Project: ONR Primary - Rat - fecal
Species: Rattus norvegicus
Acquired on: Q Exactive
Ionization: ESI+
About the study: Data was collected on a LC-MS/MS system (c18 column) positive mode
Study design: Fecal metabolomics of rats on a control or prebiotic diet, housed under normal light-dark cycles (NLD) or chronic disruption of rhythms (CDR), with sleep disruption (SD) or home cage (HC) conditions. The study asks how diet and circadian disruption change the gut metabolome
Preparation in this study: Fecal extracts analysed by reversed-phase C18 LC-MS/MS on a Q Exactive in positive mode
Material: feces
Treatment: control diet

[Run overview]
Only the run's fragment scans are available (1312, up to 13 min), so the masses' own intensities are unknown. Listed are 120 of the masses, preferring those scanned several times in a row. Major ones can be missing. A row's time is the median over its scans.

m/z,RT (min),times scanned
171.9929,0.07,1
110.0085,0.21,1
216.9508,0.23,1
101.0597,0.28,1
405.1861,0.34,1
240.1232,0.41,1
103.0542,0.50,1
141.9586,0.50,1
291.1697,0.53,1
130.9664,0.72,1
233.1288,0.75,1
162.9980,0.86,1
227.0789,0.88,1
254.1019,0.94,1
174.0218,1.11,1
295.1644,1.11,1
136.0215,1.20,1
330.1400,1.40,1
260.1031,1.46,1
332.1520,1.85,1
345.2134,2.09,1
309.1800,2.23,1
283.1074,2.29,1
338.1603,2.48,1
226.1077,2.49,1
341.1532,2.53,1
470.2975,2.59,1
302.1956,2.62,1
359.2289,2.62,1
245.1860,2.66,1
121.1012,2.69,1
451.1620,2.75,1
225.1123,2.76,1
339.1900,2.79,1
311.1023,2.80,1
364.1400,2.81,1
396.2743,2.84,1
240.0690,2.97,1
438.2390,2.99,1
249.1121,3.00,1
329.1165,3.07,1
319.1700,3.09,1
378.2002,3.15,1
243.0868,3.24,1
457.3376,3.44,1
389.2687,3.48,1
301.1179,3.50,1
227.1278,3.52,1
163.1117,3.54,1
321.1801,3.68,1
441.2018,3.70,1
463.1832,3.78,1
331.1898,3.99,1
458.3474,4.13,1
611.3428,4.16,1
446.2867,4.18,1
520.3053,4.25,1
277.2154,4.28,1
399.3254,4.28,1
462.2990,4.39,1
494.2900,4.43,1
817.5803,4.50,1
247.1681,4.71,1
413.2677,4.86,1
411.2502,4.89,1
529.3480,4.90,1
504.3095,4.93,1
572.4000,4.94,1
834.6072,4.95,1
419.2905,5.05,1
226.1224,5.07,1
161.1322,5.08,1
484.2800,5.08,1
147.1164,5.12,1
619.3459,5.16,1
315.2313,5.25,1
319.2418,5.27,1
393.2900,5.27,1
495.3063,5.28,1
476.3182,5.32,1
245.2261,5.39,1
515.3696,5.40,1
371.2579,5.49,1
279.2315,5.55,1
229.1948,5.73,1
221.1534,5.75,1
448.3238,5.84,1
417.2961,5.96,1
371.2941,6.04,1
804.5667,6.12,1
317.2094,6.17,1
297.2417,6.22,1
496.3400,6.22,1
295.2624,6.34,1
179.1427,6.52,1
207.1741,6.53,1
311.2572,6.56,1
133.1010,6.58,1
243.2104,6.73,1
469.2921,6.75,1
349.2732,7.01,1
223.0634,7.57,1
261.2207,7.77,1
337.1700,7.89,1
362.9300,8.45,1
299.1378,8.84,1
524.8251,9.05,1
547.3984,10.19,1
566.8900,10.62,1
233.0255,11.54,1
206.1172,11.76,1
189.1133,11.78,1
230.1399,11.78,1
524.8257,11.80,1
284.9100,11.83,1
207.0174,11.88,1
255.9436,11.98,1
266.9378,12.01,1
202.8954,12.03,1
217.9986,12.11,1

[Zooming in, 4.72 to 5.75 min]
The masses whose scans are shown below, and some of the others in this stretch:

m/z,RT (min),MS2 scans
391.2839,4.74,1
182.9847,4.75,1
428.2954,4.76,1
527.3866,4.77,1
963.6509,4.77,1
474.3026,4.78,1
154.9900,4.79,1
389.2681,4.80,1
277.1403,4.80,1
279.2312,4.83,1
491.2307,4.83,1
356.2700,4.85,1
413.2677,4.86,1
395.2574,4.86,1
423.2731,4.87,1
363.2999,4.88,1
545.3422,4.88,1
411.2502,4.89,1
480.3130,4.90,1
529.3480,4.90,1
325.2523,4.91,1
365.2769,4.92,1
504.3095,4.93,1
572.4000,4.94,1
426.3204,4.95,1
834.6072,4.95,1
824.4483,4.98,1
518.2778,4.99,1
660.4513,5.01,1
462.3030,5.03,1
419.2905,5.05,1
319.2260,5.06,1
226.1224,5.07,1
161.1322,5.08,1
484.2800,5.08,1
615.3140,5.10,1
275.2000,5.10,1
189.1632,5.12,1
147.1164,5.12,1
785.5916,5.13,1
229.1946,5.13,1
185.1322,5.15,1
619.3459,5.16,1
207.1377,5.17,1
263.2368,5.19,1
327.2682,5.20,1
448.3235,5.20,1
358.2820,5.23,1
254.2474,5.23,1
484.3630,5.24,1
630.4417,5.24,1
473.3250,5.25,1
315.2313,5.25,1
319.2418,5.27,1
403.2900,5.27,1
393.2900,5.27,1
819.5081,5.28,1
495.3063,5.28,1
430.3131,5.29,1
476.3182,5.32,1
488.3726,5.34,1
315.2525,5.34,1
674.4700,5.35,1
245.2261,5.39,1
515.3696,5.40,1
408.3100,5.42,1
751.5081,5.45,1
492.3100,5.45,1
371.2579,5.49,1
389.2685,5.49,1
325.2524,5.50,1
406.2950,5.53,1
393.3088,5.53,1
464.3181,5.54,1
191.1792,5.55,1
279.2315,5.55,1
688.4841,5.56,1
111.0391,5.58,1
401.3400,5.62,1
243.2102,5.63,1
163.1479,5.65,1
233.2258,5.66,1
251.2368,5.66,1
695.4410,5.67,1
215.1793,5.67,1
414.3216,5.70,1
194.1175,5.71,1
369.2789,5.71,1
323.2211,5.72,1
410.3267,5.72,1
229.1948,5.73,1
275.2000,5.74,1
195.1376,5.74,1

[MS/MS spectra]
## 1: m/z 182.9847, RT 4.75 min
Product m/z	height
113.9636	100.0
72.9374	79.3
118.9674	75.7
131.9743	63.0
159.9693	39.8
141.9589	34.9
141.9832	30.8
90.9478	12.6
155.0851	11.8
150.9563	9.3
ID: Likely inorganic or metal-containing ion.

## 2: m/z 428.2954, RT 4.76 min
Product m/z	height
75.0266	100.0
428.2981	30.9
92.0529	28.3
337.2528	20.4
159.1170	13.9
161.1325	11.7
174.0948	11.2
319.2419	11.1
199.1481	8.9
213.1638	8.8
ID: Ion formula probably C27H42NOS+.
Peak assignments: m/z 75.0266 C3H7S+ | m/z 92.0529 C3H10NS+ | m/z 159.1170 C12H15+ | m/z 161.1325 C12H17+ | m/z 174.0948 C8H16NOS+ | m/z 199.1481 C15H19+ | m/z 213.1638 C16H21+ | m/z 319.2419 C24H31+ | m/z 337.2528 C24H33O+ | m/z 428.2981 precursor
Candidates for C27H45NO3S [M+H-2H2O]+, with the chance of each: CSCCNC(=O)CCC(C)C1CCC2C3C=CC4CC(O)CCC4(C)C3CC(O)C12C (in silico) (0.19) | something else (0.81)

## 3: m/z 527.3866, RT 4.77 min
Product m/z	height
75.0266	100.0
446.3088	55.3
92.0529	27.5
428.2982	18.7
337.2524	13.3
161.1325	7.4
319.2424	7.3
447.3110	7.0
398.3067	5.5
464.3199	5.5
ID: Ion formula probably C29H55N2O4S+. Class: Steroids and steroid derivatives. A better scan would help confirm this.
Peak assignments: m/z 75.0266 C3H7S+ | m/z 92.0529 C3H10NS+ | m/z 161.1325 C12H17+ | m/z 319.2424 C16H35N2O2S+ | m/z 337.2524 C16H37N2O3S+ | m/z 398.3067 C26H40NO2+ | m/z 428.2982 C27H42NOS+ | m/z 446.3088 C27H44NO2S+ | m/z 464.3199 C27H46NO3S+

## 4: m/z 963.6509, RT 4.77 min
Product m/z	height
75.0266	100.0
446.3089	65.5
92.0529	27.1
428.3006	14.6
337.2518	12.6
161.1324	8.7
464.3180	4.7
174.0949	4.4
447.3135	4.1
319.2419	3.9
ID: Tentatively CSCCNC(=O)CCC(C)C1CCC2C3C(O)C(O)C4CC(O)CCC4(C)C3CCC12C or a related isomer (C27H47NO4S, [2M+H]+). This ion alone may not settle the call.
Peak assignments: m/z 75.0266 C3H7S+ | m/z 92.0529 C3H10NS+ | m/z 161.1324 C12H17+ | m/z 174.0949 C8H16NOS+ | m/z 446.3089 C27H44NO2S+

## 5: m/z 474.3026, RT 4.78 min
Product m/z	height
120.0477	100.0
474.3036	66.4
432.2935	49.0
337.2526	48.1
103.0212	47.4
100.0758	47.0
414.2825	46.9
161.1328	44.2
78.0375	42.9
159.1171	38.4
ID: Ion formula probably C28H44NO3S+.
Peak assignments: m/z 78.0375 C2H8NS+ | m/z 100.0758 C5H10NO+ | m/z 103.0212 C4H7OS+ | m/z 120.0477 C4H10NOS+ | m/z 159.1171 C12H15+ | m/z 161.1328 C12H17+ | m/z 337.2526 C24H33O+ | m/z 414.2825 C26H40NOS+ | m/z 432.2935 C26H42NO2S+ | m/z 474.3036 precursor

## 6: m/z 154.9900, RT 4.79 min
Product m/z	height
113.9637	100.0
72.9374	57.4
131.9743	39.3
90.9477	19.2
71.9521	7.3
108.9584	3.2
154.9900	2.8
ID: Likely inorganic or metal-containing ion.

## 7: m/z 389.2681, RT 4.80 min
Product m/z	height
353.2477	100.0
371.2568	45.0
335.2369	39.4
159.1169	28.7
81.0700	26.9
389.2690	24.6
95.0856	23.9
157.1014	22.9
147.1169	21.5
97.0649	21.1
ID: C24H37O4+; most likely C24H40O6 as [M+H-2H2O]+. No structure assigned.
Peak assignments: m/z 81.0700 C6H9+ | m/z 95.0856 C7H11+ | m/z 97.0649 C6H9O+ | m/z 147.1169 C11H15+ | m/z 157.1014 C12H13+ | m/z 159.1169 C12H15+ | m/z 335.2369 C24H31O+ | m/z 353.2477 C24H33O2+ | m/z 371.2568 C24H35O3+ | m/z 389.2690 precursor
Candidates, with the chance of each: 3beta,7alpha,12alpha-Trihydroxychol-5-en-24-oic Acid, CC(CCC(=O)O)C1CCC2C3C(O)C=C4CC(O)CCC4(C)C3CC(O)C12C as [M+H-H2O]+ (0.11) | CC(CCC(=O)O)C1CCC2C3C(O)C(O)C4CC(O)CCC4(C)C3CC(O)C12C as [M+H-2H2O]+ (0.05) | CC(CCC(=O)O)C1CCC2C3C(=O)C(O)C4CC(O)CCC4(C)C3CCC12C as [M+H-H2O]+ (0.04) | something else (0.80)

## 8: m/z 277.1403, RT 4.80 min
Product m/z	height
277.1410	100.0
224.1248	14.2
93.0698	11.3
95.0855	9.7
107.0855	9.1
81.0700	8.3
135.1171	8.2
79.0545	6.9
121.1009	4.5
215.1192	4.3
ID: C14H22NaO4+; most likely C14H22O4 as [M+Na]+. No structure assigned. A better scan would help confirm this.
Peak assignments: m/z 79.0545 C6H7+ | m/z 81.0700 C6H9+ | m/z 93.0698 C7H9+ | m/z 95.0855 C7H11+ | m/z 107.0855 C8H11+ | m/z 121.1009 C9H13+ | m/z 135.1171 C10H15+ | m/z 277.1410 precursor

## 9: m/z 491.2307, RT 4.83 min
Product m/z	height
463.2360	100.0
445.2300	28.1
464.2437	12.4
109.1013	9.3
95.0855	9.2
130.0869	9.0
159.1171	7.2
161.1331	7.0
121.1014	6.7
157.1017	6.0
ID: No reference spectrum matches. Formula: undetermined. Mass differences fit CO to 463.2360. Low-mass fragments fit 161.1331 C12H17+, 159.1171 C12H15+, 157.1017 C12H13+, 130.0869 C6H12NO2+, 121.1014 C9H13+, 109.1013 C8H13+, 95.0855 C7H11+.

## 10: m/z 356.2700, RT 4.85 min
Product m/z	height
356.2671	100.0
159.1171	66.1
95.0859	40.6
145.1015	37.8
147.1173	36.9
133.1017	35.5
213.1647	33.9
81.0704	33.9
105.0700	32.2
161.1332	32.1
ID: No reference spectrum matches. Tentative formulas, best first: C22H34N3O+, score 0.80. The first would be C22H33N3O as [M+H]+. Under C22H34N3O+: fragments: 213.1647 C16H21+, 161.1332 C12H17+, 159.1171 C12H15+, 147.1173 C11H15+, 145.1015 C11H13+, 133.1017 C10H13+, 105.0700 C8H9+, 95.0859 C7H11+, 81.0704 C6H9+.

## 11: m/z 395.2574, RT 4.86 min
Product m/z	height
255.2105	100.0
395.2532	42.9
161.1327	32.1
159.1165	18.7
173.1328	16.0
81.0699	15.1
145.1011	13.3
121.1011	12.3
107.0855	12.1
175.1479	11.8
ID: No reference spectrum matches. Tentative formulas, best first: C26H35O3+, score 0.89. Under C26H35O3+: assigned ions: 255.2105 C19H27+, 175.1479 C13H19+, 173.1328 C13H17+, 161.1327 C12H17+, 159.1165 C12H15+, 145.1011 C11H13+, 121.1011 C9H13+, 107.0855 C8H11+, 81.0699 C6H9+.

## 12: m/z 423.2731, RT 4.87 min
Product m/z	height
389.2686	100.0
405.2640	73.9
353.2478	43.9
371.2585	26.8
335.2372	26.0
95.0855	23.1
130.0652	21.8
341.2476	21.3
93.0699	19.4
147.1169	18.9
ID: C24H39O6+; most likely C24H38O6 as [M+H]+. No structure assigned. A better scan would help confirm this.
Peak assignments: m/z 93.0699 C7H9+ | m/z 95.0855 C7H11+ | m/z 147.1169 C11H15+ | m/z 341.2476 C23H33O2+ | m/z 405.2640 C24H37O5+

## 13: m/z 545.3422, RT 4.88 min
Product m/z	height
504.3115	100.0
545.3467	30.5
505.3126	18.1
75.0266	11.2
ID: Ion formula probably C30H50NaO7+. A better scan would help confirm this. Much of the strong signal is not assigned to this ion.

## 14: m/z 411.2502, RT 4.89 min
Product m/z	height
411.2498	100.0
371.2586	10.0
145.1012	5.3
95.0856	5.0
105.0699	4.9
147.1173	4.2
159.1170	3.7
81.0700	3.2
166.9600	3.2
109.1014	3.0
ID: Ion formula probably C24H36NaO4+.
Peak assignments: m/z 81.0700 C6H9+ | m/z 95.0856 C7H11+ | m/z 105.0699 C8H9+ | m/z 109.1014 C8H13+ | m/z 145.1012 C11H13+ | m/z 147.1173 C11H15+ | m/z 159.1170 C12H15+ | m/z 371.2586 C24H35O3+ | m/z 411.2498 precursor

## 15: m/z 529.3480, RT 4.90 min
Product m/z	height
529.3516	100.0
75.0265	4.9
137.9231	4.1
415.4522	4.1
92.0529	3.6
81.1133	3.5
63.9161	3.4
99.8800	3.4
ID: Ion formula probably C30H50NaO6+. A better scan would help confirm this.

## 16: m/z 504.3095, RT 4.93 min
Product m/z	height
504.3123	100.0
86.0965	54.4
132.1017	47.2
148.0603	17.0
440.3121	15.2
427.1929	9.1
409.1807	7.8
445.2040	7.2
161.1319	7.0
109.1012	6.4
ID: Ion formula probably C27H47NNaO4S+. This ion alone may not settle the call.
Peak assignments: m/z 86.0965 C5H12N+ | m/z 109.1012 C8H13+ | m/z 132.1017 C6H14NO2+ | m/z 148.0603 C5H10NO4+ | m/z 161.1319 C12H17+ | m/z 440.3121 C26H43NNaO3+ | m/z 504.3123 precursor

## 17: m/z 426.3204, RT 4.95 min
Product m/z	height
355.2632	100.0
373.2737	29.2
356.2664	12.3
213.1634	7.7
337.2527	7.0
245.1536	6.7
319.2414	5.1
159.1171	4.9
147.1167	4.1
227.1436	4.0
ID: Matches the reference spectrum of cholic acid. Formula C24H40O5, ion [M+NH4]+, structure CC(CCC(=O)O)C1CCC2C3C(O)CC4CC(O)CCC4(C)C3CC(O)C12C.
Peak assignments: m/z 147.1167 C11H15+ | m/z 159.1171 C12H15+ | m/z 213.1634 C16H21+ | m/z 227.1436 C16H19O+ | m/z 337.2527 C24H33O+ | m/z 355.2632 C24H35O2+ | m/z 373.2737 C24H37O3+

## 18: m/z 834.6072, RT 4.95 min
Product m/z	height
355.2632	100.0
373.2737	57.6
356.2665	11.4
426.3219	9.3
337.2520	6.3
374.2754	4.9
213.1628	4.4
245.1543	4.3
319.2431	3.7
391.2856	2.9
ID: Elutes with scan 17, and together they fit one molecule, C24H40O5, as [M+NH4]+ there and [2M+NH4]+ here. So this ion is probably C48H84NO10+.
Peak assignments: m/z 245.1543 C16H21O2+ | m/z 337.2520 C24H33O+ | m/z 355.2632 C24H35O2+ | m/z 373.2737 C24H37O3+ | m/z 426.3219 C24H44NO5+

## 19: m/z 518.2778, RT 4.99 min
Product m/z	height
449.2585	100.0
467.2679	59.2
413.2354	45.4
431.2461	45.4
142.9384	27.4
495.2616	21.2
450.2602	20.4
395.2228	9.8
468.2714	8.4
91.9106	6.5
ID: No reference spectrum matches. Tentative formulas, best first: C25H44NO8S+, score 0.20.

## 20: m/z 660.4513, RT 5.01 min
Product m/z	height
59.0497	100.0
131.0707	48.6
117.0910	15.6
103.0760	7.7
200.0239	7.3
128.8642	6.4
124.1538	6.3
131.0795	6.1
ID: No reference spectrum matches. Formula: undetermined. Low-mass fragments fit 131.0707 C6H11O3+, 117.0910 C6H13O2+, 103.0760 C5H11O2+, 59.0497 C3H7O+.

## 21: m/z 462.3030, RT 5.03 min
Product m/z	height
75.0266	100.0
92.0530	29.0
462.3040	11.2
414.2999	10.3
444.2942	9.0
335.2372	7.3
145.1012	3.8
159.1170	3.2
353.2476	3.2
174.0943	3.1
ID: Ion formula probably C27H44NO3S+.
Peak assignments: m/z 75.0266 C3H7S+ | m/z 92.0530 C3H10NS+ | m/z 335.2372 C24H31O+ | m/z 414.2999 C26H40NO3+ | m/z 444.2942 C27H42NO2S+ | m/z 462.3040 precursor

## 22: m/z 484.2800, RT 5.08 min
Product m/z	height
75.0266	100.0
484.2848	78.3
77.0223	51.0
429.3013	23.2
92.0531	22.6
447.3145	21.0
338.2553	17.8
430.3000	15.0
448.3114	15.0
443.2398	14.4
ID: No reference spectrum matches. Formula: undetermined.

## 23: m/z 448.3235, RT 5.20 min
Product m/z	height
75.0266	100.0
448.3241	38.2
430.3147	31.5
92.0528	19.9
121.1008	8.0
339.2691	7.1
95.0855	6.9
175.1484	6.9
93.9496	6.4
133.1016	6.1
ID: Ion formula probably C27H46NO2S+.
Peak assignments: m/z 75.0266 C3H7S+ | m/z 92.0528 C3H10NS+ | m/z 95.0855 C7H11+ | m/z 121.1008 C9H13+ | m/z 133.1016 C10H13+ | m/z 175.1484 C13H19+ | m/z 339.2691 C24H35O+ | m/z 430.3147 C27H44NOS+ | m/z 448.3241 precursor
Candidates for C27H47NO3S [M+H-H2O]+, with the chance of each: CSCCNC(=O)CCC(C)C1CCC2C3C(O)CC4CC(O)CCC4(C)C3CCC12C (0.41) | CSCCNC(=O)CCC(C)C1CCC2C3CCC4CC(O)CCC4(C)C3CC(O)C12C (0.05) | something else (0.54)

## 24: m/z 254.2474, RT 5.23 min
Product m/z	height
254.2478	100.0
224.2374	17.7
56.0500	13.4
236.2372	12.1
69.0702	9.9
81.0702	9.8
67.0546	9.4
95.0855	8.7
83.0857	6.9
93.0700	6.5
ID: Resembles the [M+H-H2O]+ spectrum of SPB 18:1;O2 (m/z 282.2791); the precursor differs by -C2H4. That gives C16H32NO+. Treat the relationship as a lead only.
Peak assignments: m/z 56.0500 C3H6N+ | m/z 67.0546 C5H7+ | m/z 69.0702 C5H9+ | m/z 81.0702 C6H9+ | m/z 83.0857 C6H11+ | m/z 93.0700 C7H9+ | m/z 95.0855 C7H11+ | m/z 224.2374 C15H30N+ | m/z 236.2372 C16H30N+ | m/z 254.2478 precursor

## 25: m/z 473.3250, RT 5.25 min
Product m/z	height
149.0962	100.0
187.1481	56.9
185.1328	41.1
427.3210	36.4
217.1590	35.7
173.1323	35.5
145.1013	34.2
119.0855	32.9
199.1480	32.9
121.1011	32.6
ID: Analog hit: Platanic acid | CC(=O)C1CCC2(C(=O)O)CCC3(C)C(CCC4C5(C)CCC(O)C(C)(C)C5CCC43C)C12 | [M+H]+ | delta +13.9793 | +O -H2. Ion C29H45O5+, neutral C29H44O5. Suggests CH2 oxidized to a carbonyl. The link is tentative.
Peak assignments: m/z 119.0855 C9H11+ | m/z 121.1011 C9H13+ | m/z 145.1013 C11H13+ | m/z 149.0962 C10H13O+ | m/z 173.1323 C13H17+ | m/z 185.1328 C14H17+ | m/z 187.1481 C14H19+ | m/z 217.1590 C15H21O+ | m/z 427.3210 C28H43O3+

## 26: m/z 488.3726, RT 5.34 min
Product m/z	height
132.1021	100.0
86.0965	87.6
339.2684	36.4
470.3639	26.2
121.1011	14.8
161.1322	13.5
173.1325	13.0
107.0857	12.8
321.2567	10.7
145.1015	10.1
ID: The ion is C30H50NO4+.
Peak assignments: m/z 86.0965 C5H12N+ | m/z 107.0857 C8H11+ | m/z 121.1011 C9H13+ | m/z 132.1021 C6H14NO2+ | m/z 145.1015 C11H13+ | m/z 161.1322 C12H17+ | m/z 173.1325 C13H17+ | m/z 339.2684 C24H35O+ | m/z 470.3639 C30H48NO3+

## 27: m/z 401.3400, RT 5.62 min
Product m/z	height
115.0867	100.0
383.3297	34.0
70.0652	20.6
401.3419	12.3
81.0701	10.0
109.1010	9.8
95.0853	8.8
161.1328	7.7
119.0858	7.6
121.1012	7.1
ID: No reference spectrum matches. Formula: undetermined. Mass differences fit H2O to 383.3297. Low-mass fragments fit 161.1328 C12H17+, 121.1012 C9H13+, 119.0858 C9H11+, 115.0867 C5H11N2O+, 109.1010 C8H13+, 95.0853 C7H11+, 81.0701 C6H9+, 70.0652 C4H8N+. Possible markers: 70.0652 (proline immonium).

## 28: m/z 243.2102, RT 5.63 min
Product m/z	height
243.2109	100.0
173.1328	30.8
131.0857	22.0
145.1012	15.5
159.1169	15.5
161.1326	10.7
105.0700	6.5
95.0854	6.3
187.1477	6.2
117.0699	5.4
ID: The ion is C18H27+.
Peak assignments: m/z 95.0854 C7H11+ | m/z 105.0700 C8H9+ | m/z 117.0699 C9H9+ | m/z 131.0857 C10H11+ | m/z 145.1012 C11H13+ | m/z 159.1169 C12H15+ | m/z 161.1326 C12H17+ | m/z 173.1328 C13H17+ | m/z 187.1477 C14H19+ | m/z 243.2109 precursor
Candidates for C18H28O [M+H-H2O]+, with the chance of each: CCC=CCC=CCC=CC=CC(O)CC=CCC (in silico) (0.04) | CCC=CCC=CC=CC(O)CC=CCC=CCC (in silico) (0.03) | CCC=CCC=CCC=CCC=CC=CC(O)CC (in silico) (0.03) | something else (0.90)

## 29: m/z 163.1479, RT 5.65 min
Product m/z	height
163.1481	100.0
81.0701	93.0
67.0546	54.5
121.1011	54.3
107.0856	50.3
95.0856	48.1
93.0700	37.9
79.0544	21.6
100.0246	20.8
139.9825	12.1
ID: The ion is C12H19+.
Peak assignments: m/z 67.0546 C5H7+ | m/z 79.0544 C6H7+ | m/z 81.0701 C6H9+ | m/z 93.0700 C7H9+ | m/z 95.0856 C7H11+ | m/z 107.0856 C8H11+ | m/z 121.1011 C9H13+ | m/z 163.1481 precursor

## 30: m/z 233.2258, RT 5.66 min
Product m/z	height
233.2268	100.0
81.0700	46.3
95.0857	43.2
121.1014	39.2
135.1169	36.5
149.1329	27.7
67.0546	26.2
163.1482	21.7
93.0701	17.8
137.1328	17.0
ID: The ion is C17H29+.
Peak assignments: m/z 67.0546 C5H7+ | m/z 81.0700 C6H9+ | m/z 93.0701 C7H9+ | m/z 95.0857 C7H11+ | m/z 121.1014 C9H13+ | m/z 135.1169 C10H15+ | m/z 137.1328 C10H17+ | m/z 149.1329 C11H17+ | m/z 163.1482 C12H19+ | m/z 233.2268 precursor

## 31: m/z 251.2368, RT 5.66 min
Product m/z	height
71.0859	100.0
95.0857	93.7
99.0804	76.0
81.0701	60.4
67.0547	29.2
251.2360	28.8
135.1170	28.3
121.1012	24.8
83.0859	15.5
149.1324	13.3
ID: The ion is C17H31O+.
Peak assignments: m/z 67.0547 C5H7+ | m/z 71.0859 C5H11+ | m/z 81.0701 C6H9+ | m/z 83.0859 C6H11+ | m/z 95.0857 C7H11+ | m/z 99.0804 C6H11O+ | m/z 121.1012 C9H13+ | m/z 135.1170 C10H15+ | m/z 149.1324 C11H17+ | m/z 251.2360 precursor

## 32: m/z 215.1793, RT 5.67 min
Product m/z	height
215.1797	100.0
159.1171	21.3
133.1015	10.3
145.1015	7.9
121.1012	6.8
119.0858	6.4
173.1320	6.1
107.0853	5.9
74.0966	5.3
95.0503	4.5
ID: The ion is C16H23+.
Peak assignments: m/z 107.0853 C8H11+ | m/z 119.0858 C9H11+ | m/z 121.1012 C9H13+ | m/z 133.1015 C10H13+ | m/z 145.1015 C11H13+ | m/z 159.1171 C12H15+ | m/z 173.1320 C13H17+ | m/z 215.1797 precursor

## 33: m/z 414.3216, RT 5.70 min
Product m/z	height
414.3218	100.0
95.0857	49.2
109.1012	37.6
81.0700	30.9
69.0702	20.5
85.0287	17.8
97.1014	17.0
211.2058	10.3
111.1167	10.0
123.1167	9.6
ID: The ion is C23H44NO5+.
Peak assignments: m/z 69.0702 C5H9+ | m/z 81.0700 C6H9+ | m/z 85.0287 C4H5O2+ | m/z 95.0857 C7H11+ | m/z 97.1014 C7H13+ | m/z 109.1012 C8H13+ | m/z 111.1167 C8H15+ | m/z 123.1167 C9H15+ | m/z 211.2058 C14H27O+ | m/z 414.3218 precursor

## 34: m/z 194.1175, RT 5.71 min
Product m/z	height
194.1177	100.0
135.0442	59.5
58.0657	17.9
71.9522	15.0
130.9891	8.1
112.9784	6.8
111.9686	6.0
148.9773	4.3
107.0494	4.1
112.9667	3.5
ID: C11H16NO2+; most likely C11H16NO2 as [M]+. No structure assigned.
Peak assignments: m/z 58.0657 C3H8N+ | m/z 107.0494 C7H7O+ | m/z 135.0442 C8H7O2+ | m/z 194.1177 precursor
Candidates for C11H16NO2 [M]+, with the chance of each: (4-carboxyphenyl)methyl-trimethylazanium, C[N+](C)(C)Cc1ccc(C(=O)O)cc1 (0.48) | (3-carboxyphenyl)methyl-trimethylazanium, C[N+](C)(C)Cc1cccc(C(=O)O)c1 (0.03) | something else (0.49)

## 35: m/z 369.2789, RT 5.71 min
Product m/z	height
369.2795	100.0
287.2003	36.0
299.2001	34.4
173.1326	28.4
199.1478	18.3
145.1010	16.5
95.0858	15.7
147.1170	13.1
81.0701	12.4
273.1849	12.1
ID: Ion formula probably C25H37O2+.
Peak assignments: m/z 81.0701 C6H9+ | m/z 95.0858 C7H11+ | m/z 145.1010 C11H13+ | m/z 147.1170 C11H15+ | m/z 173.1326 C13H17+ | m/z 199.1478 C15H19+ | m/z 273.1849 C18H25O2+ | m/z 287.2003 C19H27O2+ | m/z 299.2001 C20H27O2+ | m/z 369.2795 precursor

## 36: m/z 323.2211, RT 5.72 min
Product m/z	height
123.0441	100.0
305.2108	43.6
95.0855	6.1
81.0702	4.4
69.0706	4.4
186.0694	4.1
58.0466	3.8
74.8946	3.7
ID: C19H31O4+; most likely C19H30O4 as [M+H]+. No structure assigned.
Peak assignments: m/z 69.0706 C5H9+ | m/z 81.0702 C6H9+ | m/z 95.0855 C7H11+ | m/z 123.0441 C7H7O2+ | m/z 305.2108 C19H29O3+
Candidates for C19H30O4 [M+H]+, with the chance of each: O=C(O)CCCCCCCCCCCCc1cc(O)cc(O)c1 (in silico) (0.17) | something else (0.83)

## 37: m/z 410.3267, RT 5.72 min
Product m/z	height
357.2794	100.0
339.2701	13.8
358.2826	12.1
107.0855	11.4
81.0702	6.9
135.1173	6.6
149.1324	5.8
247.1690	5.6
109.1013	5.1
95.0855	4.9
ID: C24H44NO4+; most likely C24H40O4 as [M+NH4]+. No structure assigned.
Peak assignments: m/z 81.0702 C6H9+ | m/z 95.0855 C7H11+ | m/z 107.0855 C8H11+ | m/z 109.1013 C8H13+ | m/z 135.1173 C10H15+ | m/z 149.1324 C11H17+ | m/z 339.2701 C24H35O+ | m/z 357.2794 C24H37O2+
Candidates for C24H40O4 [M+NH4]+, with the chance of each: Deoxycholic acid, CC(CCC(=O)O)C1CCC2C3CCC4CC(O)CCC4(C)C3CC(O)C12C (0.20) | Hyodeoxycholic acid, CC(CCC(=O)O)C1CCC2C3CC(O)C4CC(O)CCC4(C)C3CCC12C (0.15) | ChenoDeoxyCholic acid, CC(CCC(=O)O)C1CCC2C3C(O)CC4CC(O)CCC4(C)C3CCC12C (0.11) | CC(CCC(=O)O)C1CCC2C3CCC4CC(O)CCC4(C)C3C(O)CC12C (0.07) | 1beta,3alpha-Dihydroxy-5beta-cholan-24-oic Acid, CC(CCC(=O)O)C1CCC2C3CCC4CC(O)CC(O)C4(C)C3CCC12C (0.04) | something else (0.43)

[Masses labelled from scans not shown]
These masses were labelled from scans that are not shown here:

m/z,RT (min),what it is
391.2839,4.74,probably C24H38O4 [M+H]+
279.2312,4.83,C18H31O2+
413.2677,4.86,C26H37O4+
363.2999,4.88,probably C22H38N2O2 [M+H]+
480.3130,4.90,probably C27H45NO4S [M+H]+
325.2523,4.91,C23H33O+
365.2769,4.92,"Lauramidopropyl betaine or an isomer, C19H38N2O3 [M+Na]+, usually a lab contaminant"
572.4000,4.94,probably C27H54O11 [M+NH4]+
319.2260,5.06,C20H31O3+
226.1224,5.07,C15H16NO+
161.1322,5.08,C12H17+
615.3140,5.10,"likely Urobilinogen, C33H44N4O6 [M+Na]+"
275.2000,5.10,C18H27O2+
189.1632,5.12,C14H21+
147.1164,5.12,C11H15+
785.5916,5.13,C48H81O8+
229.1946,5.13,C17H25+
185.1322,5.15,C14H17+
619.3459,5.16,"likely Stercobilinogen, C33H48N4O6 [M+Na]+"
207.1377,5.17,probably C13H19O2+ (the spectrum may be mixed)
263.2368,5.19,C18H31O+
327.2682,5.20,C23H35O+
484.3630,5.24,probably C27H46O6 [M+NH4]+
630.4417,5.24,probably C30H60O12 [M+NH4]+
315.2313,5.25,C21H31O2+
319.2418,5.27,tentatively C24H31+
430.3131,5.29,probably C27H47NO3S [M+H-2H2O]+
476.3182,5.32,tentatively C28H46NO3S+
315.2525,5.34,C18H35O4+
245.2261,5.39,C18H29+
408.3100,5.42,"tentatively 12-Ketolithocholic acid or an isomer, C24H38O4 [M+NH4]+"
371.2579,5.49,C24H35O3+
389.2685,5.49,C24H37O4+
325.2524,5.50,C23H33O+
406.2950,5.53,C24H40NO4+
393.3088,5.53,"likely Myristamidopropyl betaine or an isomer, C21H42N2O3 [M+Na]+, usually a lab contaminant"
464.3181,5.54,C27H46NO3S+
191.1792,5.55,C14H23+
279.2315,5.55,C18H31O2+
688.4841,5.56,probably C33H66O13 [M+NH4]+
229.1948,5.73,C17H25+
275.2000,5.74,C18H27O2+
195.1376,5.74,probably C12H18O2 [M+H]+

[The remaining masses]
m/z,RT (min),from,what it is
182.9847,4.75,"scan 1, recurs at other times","probably an inorganic or metal-containing ion (perhaps background, or a peak's tail)"
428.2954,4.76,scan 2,tentatively C27H42NOS+
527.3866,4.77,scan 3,tentatively C29H55N2O4S+
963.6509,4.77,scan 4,"tentatively CSCCNC(=O)CCC(C)C1CCC2C3C(O)C(O)C4CC(O)CCC4(C)C3CCC12C or an isomer, C27H47NO4S [2M+H]+"
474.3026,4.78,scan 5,tentatively C28H44NO3S+
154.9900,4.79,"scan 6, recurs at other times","probably an inorganic or metal-containing ion (perhaps background, or a peak's tail)"
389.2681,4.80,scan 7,probably C24H40O6 [M+H-2H2O]+
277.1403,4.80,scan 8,probably C14H22O4 [M+Na]+
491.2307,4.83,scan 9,no label
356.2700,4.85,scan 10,no label
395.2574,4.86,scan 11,no label
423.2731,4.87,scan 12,probably C24H38O6 [M+H]+
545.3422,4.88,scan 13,tentatively C30H50NaO7+ (the spectrum may be mixed)
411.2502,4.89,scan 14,tentatively C24H36NaO4+
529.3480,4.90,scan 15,tentatively C30H50NaO6+
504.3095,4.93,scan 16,tentatively C27H47NNaO4S+
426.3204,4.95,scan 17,"putatively cholic acid, C24H40O5 [M+NH4]+"
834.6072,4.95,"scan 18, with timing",probably [2M+NH4]+ of the molecule that gives 426.3204 (putatively cholic acid)
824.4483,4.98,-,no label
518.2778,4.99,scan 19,no label
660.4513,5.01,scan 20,no label
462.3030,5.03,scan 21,tentatively C27H44NO3S+
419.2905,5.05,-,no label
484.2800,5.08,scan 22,no label
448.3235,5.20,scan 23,tentatively C27H46NO2S+
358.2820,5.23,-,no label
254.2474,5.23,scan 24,C16H32NO+
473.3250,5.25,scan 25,probably C29H44O5 [M+H]+
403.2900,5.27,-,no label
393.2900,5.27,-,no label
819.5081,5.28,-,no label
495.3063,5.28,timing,probably [M+Na]+ of the molecule that gives 473.3250 (C29H44O5)
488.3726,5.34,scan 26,C30H50NO4+
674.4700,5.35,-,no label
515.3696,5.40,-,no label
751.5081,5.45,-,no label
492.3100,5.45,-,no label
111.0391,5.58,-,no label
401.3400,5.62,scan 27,no label
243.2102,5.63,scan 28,C18H27+
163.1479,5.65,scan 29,C12H19+
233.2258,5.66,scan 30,C17H29+
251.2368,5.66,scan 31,C17H31O+
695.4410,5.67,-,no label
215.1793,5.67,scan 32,C16H23+
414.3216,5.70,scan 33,C23H44NO5+
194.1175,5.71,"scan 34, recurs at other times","probably C11H16NO2 [M]+ (perhaps background, or a peak's tail)"
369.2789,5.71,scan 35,tentatively C25H37O2+
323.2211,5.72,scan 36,probably C19H30O4 [M+H]+
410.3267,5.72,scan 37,probably C24H40O4 [M+NH4]+

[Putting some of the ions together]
- At 4.95 min, 2 masses probably come from one molecule, putatively cholic acid (C24H40O5): 426.3204 [M+NH4]+ and 834.6072 [2M+NH4]+.
- At 5.25 min, 2 masses probably come from one molecule, C29H44O5: 473.3250 [M+H]+ and 495.3063 [M+Na]+.